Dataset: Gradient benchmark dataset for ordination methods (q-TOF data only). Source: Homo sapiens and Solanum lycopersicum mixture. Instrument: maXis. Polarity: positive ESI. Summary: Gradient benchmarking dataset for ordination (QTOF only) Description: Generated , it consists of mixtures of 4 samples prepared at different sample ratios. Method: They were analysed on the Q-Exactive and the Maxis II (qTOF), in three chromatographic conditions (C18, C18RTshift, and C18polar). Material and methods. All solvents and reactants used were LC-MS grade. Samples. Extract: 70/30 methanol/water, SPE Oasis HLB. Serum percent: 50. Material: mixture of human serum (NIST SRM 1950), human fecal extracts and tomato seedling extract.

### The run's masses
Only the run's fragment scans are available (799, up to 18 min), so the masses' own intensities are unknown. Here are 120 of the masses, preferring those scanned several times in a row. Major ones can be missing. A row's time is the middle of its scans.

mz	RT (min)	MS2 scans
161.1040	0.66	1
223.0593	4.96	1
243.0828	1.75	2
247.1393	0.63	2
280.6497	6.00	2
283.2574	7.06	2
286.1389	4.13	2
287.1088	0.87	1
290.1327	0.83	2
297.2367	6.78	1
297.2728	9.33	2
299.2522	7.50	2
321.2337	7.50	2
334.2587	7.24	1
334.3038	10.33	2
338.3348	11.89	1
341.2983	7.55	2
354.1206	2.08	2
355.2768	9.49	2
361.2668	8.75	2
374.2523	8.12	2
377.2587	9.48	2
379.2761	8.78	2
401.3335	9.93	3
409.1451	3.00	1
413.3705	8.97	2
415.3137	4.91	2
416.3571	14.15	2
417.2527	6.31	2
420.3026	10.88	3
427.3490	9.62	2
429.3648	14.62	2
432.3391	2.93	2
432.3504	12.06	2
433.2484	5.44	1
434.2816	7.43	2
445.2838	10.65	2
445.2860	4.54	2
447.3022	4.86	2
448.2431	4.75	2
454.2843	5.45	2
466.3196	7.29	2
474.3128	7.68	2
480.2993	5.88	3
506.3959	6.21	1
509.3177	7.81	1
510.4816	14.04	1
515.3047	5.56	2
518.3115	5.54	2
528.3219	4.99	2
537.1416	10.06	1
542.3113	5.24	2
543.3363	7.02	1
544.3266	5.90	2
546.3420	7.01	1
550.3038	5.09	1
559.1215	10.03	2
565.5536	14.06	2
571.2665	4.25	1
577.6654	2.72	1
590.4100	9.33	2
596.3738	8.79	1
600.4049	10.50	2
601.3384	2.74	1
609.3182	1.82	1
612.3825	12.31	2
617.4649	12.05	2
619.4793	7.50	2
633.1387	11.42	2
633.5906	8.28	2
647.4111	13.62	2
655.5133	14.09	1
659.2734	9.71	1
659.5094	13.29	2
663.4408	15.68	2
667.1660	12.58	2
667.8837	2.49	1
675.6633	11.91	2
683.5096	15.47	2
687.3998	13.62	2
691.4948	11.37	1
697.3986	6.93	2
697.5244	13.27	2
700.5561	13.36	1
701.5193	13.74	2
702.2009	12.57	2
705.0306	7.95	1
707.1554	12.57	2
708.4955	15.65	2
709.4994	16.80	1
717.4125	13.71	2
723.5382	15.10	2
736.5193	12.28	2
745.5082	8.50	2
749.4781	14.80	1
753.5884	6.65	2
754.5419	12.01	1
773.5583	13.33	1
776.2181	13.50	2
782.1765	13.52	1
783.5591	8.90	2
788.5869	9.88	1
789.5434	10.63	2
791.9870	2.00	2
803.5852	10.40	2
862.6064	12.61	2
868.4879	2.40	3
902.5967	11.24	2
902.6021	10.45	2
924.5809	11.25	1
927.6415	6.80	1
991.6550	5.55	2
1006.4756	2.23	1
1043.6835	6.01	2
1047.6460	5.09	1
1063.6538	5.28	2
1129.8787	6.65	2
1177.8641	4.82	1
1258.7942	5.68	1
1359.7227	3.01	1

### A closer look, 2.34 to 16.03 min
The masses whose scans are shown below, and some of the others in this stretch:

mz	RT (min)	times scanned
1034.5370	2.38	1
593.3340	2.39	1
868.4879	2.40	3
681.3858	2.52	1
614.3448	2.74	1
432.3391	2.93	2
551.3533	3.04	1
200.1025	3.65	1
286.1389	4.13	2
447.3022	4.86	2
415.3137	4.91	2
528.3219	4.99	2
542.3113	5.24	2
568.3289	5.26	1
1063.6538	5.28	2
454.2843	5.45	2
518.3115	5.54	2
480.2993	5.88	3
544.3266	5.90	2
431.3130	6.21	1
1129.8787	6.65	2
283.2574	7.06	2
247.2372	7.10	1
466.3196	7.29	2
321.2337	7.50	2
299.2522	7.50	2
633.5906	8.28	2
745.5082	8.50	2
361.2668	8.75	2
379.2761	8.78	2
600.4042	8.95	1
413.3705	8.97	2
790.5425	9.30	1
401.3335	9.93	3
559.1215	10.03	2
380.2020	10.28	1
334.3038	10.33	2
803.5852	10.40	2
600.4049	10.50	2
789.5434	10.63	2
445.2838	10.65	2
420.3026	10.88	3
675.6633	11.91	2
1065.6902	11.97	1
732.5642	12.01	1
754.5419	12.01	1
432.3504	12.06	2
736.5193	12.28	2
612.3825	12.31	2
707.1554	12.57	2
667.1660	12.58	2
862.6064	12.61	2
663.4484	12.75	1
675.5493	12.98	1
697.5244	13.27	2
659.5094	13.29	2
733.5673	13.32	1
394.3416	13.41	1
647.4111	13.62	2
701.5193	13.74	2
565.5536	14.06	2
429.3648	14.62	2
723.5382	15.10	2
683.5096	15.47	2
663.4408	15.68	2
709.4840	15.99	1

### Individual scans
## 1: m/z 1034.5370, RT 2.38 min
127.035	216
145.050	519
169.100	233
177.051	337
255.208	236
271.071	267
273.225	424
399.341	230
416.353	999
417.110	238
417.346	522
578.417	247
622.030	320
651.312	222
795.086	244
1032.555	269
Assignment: Tentative composition C50H82NO21+. What was isolated is the M+2 isotope of that ion. (p = 0.80)

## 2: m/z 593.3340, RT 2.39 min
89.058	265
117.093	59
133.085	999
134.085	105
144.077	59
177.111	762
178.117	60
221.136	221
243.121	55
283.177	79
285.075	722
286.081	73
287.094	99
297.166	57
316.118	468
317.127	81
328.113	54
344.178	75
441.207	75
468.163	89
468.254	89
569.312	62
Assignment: Likely formula C33H44N4O6 ([M+H]+, ion C33H45N4O6+). A better scan would help confirm this. (p = 0.79).
Ranked candidates for C33H44N4O6 [M+H]+:
CCC1=C(C)C(=O)NC1CC1=NC(=Cc2[nH]c(CC3NC(=O)C(CC)C3C)c(C)c2CCC(=O)O)C(CCC(=O)O)=C1C (in silico) 0.10
CCC=C(C)C(Cc1[nH]c(C=C2N=C(CC3NC(=O)C(C)=C3CC)C(C)=C2CCC(=O)O)c(CCC(=O)O)c1C)NC=O 0.03
not listed 0.87

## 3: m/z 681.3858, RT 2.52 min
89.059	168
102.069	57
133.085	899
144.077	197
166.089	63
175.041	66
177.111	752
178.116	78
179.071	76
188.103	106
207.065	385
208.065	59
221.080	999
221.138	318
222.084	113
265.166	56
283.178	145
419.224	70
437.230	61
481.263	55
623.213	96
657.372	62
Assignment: Tentative composition C36H57O12+. Another ion of the same compound would help confirm this. (p = 0.64)

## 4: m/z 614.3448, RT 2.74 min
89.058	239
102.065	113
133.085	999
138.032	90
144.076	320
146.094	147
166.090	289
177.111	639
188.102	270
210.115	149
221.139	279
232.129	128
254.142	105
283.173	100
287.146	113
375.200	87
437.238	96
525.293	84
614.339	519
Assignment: Tentative composition C33H53KNO7+. Another ion of the same compound would help confirm this. (p = 0.51)

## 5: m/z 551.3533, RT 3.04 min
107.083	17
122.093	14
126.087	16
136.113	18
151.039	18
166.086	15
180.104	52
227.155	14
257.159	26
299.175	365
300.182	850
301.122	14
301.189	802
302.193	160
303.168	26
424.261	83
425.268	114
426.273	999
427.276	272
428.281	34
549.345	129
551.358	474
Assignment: Tentative composition C32H47N4O4+. (p = 0.50)

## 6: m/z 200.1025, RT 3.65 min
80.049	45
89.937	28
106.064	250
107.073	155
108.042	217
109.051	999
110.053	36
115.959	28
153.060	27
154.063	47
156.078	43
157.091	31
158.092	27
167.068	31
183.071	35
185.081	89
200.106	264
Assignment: Likely formula C8H13N3O3 ([M+H]+, ion C8H14N3O3+). (p = 0.71)

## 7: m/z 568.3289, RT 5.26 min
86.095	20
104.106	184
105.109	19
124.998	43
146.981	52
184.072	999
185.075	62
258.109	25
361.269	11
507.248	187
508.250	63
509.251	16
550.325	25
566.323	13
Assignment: Tentatively the lipid PC 18:1;O2 (C26H50NO10P, [M+H]+). (p = 0.86)

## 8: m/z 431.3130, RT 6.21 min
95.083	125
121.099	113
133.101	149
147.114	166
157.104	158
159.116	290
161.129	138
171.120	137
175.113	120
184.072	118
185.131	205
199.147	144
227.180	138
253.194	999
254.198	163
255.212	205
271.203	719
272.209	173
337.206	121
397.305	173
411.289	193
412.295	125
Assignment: Tentative composition C27H43O4+. (p = 0.83)

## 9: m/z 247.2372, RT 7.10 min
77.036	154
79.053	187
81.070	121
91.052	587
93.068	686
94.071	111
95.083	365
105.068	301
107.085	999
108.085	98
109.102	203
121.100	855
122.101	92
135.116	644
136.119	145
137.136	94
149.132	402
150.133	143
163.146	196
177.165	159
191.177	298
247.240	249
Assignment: Tentative composition C16H32Na+. (p = 0.82)

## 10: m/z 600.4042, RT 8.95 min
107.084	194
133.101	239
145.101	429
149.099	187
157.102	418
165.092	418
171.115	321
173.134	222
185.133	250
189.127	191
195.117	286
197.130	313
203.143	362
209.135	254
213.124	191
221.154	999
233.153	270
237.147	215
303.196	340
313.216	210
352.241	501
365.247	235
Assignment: Tentatively the lipid LPC 24:4 (C32H58NO7P, [M+H]+). A better scan would help confirm this. (p = 0.65)

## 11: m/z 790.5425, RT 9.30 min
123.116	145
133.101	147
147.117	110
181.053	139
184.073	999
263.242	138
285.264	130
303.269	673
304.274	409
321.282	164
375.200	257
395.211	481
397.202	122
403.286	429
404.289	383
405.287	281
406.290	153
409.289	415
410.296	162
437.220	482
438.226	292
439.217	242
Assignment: Tentative composition C45H77NO8P+.

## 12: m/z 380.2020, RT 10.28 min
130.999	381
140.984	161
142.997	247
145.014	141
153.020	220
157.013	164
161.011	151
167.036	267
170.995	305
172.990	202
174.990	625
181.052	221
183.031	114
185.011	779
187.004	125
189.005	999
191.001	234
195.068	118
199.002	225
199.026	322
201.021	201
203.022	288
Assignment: Likely metal adduct ion. (p = 0.60)

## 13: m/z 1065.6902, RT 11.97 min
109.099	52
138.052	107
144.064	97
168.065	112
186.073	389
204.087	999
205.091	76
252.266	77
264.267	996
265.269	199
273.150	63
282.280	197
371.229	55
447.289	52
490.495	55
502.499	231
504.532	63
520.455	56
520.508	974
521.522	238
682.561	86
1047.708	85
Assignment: [M+H]+ of C54H100N2O18; a weak lead is CCCCCCCCCCCCCC=CC(O)C(COC1OC(CO)C(OC2OC(CO)C(O)C(OC3OC(CO)C(O)C(O)C3NC(C)=O)C2O)C(O)C1O)NC(=O)CCCCCCCCCCCCCCC or something close to it. (p = 0.53). Likely class: Sphingolipids.
Ranked candidates for C54H100N2O18 [M+H]+:
CCCCCCCCCCCCCC=CC(O)C(COC1OC(CO)C(OC2OC(CO)C(O)C(OC3OC(CO)C(O)C(O)C3NC(C)=O)C2O)C(O)C1O)NC(=O)CCCCCCCCCCCCCCC 0.09
GA2 d18:1/16:0, CCCCCCCCCCCCCC=CC(O)C(COC1OC(CO)C(OC2OC(CO)C(OC3OC(CO)C(O)C(O)C3NC(C)=O)C(O)C2O)C(O)C1O)NC(=O)CCCCCCCCCCCCCCC 0.09
not listed 0.82

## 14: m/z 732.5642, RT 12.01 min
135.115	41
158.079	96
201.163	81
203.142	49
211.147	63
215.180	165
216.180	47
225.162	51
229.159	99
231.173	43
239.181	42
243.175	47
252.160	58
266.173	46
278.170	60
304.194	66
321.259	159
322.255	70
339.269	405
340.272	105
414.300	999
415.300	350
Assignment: Tentative composition C40H78NO10+. A better scan would help confirm this. (p = 0.72)

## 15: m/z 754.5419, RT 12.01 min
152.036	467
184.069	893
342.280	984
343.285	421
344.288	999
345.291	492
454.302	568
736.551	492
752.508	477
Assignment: Tentative composition C42H77NO8P+. (p = 0.61)

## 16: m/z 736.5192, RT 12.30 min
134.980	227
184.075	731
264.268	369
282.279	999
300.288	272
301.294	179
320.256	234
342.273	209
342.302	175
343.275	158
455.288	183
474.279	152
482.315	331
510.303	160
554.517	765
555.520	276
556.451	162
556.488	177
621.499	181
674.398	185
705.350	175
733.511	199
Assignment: Tentatively the lipid PC 30:1;O2 (C38H74NO10P, [M+H]+). A better scan would help confirm this. (p = 0.54)

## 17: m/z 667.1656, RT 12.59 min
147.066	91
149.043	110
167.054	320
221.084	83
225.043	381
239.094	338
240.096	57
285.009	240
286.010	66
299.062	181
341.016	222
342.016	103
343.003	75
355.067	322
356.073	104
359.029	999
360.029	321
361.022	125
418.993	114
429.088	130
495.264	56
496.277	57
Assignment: Likely siloxane background ion. (p = 0.95)

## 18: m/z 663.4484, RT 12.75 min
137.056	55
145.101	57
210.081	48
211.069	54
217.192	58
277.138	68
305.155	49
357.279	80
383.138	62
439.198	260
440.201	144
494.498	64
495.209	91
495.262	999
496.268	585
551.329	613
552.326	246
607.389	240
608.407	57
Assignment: [M+H]+ of C42H63O4P, probably Tris(2,4-di-tert-butylphenyl)phosphate, CC(C)(C)c1ccc(OP(=O)(Oc2ccc(C(C)(C)C)cc2C(C)(C)C)Oc2ccc(C(C)(C)C)cc2C(C)(C)C)c(C(C)(C)C)c1. (p = 0.82). Likely class: Organic phosphoric acids and derivatives.
Ranked candidates for C42H63O4P [M+H]+:
Tris(2,4-di-tert-butylphenyl)phosphate, CC(C)(C)c1ccc(OP(=O)(Oc2ccc(C(C)(C)C)cc2C(C)(C)C)Oc2ccc(C(C)(C)C)cc2C(C)(C)C)c(C(C)(C)C)c1 0.82
not listed 0.18

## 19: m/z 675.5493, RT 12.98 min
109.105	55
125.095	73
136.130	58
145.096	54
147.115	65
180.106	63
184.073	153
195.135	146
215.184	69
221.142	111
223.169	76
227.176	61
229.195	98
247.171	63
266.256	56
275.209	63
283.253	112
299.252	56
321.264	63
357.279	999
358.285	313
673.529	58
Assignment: Tentative composition C42H75O6+. A better scan would help confirm this. (p = 0.73)

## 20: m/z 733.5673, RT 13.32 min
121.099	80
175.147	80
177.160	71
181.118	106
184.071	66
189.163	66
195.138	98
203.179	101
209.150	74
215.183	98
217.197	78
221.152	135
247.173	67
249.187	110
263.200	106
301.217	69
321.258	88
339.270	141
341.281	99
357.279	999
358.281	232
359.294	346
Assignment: Tentative composition C48H77O5+. (p = 0.69).
Ranked candidates:
CCC=CCC=CCC=CCC=CCC=CCCCCCCCC(=O)OC1CCC2(C)C(CCC3C2CC(O)C2(C)C(C(C)CCC(=O)O)CCC32)C1 as [M+H]+ 0.09
CC(CCC(=O)O)C1CCC2C3CCC4CC(OC(=O)CCC(C)C5CCC6C7CCC8CC(O)CCC8(C)C7CC(O)C56C)CCC4(C)C3CCC12C as [M+H-H2O]+ 0.08
CC(CCC(=O)OC1CCC2(C)C(C1)CC(O)C1C2CCC2(C)C(C(C)CCC(=O)O)CCC12)C1CCC2C3C(O)CC4CCCCC4(C)C3CCC12C as [M+H-H2O]+ 0.05
CC(CCC(=O)OC1CCC2(C)C(CCC3C2CC(O)C2(C)C(C(C)CCC(=O)O)CCC32)C1)C1CCC2C3CCC4CC(O)CCC4(C)C3CCC12C as [M+H-H2O]+ 0.05
CC(CCC(=O)OC1CCC2(C)C(C1)CC(O)C1C2CCC2(C)C(C(C)CCC(=O)O)CCC12)C1CCC2C3CCC4CC(O)CCC4(C)C3CCC12C as [M+H-H2O]+ (in silico) 0.04
not listed 0.69

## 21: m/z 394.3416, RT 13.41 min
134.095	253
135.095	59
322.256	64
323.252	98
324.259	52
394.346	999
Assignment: Likely formula C28H43N ([M+H]+, ion C28H44N+). (p = 0.71).
Ranked candidates for C28H43N [M+H]+:
DODPA, CC(C)(C)CC(C)(C)c1ccc(Nc2ccc(C(C)(C)CC(C)(C)C)cc2)cc1 0.18
not listed 0.82

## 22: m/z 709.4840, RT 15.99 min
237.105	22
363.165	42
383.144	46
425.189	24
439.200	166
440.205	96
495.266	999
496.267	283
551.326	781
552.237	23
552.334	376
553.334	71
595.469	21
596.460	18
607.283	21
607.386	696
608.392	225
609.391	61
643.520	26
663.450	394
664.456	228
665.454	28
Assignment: Tentative composition C42H70KO6+. Another ion of the same compound would help confirm this. Much of the strong signal is not assigned to this ion.

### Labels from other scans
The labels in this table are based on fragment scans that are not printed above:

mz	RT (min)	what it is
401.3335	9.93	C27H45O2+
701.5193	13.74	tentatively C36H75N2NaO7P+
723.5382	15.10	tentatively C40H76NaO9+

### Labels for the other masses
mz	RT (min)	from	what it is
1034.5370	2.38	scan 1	perhaps an isotope peak of C50H82NO21+
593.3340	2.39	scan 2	probably C33H44N4O6 [M+H]+
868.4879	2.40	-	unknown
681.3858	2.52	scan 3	tentatively C36H57O12+
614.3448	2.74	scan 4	tentatively C33H53KNO7+
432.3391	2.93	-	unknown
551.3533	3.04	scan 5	tentatively C32H47N4O4+
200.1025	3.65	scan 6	probably C8H13N3O3 [M+H]+
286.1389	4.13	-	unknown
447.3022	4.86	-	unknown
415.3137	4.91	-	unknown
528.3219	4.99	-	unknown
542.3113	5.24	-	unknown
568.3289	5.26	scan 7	tentatively PC 18:1;O2, C26H50NO10P [M+H]+
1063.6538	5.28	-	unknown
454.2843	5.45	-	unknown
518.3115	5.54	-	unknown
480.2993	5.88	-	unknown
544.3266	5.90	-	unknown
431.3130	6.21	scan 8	tentatively C27H43O4+
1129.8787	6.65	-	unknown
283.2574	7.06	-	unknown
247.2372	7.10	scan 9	tentatively C16H32Na+
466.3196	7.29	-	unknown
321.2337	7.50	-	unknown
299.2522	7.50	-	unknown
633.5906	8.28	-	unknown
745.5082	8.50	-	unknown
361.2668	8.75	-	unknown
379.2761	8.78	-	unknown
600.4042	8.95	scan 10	tentatively LPC 24:4, C32H58NO7P [M+H]+
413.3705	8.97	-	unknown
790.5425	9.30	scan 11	tentatively C45H77NO8P+
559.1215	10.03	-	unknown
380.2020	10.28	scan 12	probably a metal adduct ion
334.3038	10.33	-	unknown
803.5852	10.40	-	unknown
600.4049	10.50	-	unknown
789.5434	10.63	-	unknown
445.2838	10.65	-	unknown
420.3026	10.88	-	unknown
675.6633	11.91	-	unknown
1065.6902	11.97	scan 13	tentatively CCCCCCCCCCCCCC=CC(O)C(COC1OC(CO)C(OC2OC(CO)C(O)C(OC3OC(CO)C(O)C(O)C3NC(C)=O)C2O)C(O)C1O)NC(=O)CCCCCCCCCCCCCCC or an isomer, C54H100N2O18 [M+H]+
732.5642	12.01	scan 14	tentatively C40H78NO10+
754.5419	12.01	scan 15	tentatively C42H77NO8P+
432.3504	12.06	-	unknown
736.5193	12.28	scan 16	tentatively PC 30:1;O2, C38H74NO10P [M+H]+
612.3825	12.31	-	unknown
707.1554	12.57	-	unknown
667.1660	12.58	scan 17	probably a siloxane background ion
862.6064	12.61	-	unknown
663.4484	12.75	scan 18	likely Tris(2,4-di-tert-butylphenyl)phosphate, C42H63O4P [M+H]+, usually a lab contaminant
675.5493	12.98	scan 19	tentatively C42H75O6+
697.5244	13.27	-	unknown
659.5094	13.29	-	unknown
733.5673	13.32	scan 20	tentatively C48H77O5+
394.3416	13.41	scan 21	probably C28H43N [M+H]+
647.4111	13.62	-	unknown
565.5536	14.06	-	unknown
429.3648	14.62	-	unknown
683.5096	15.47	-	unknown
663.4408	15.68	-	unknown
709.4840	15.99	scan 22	tentatively C42H70KO6+ (the spectrum may be mixed)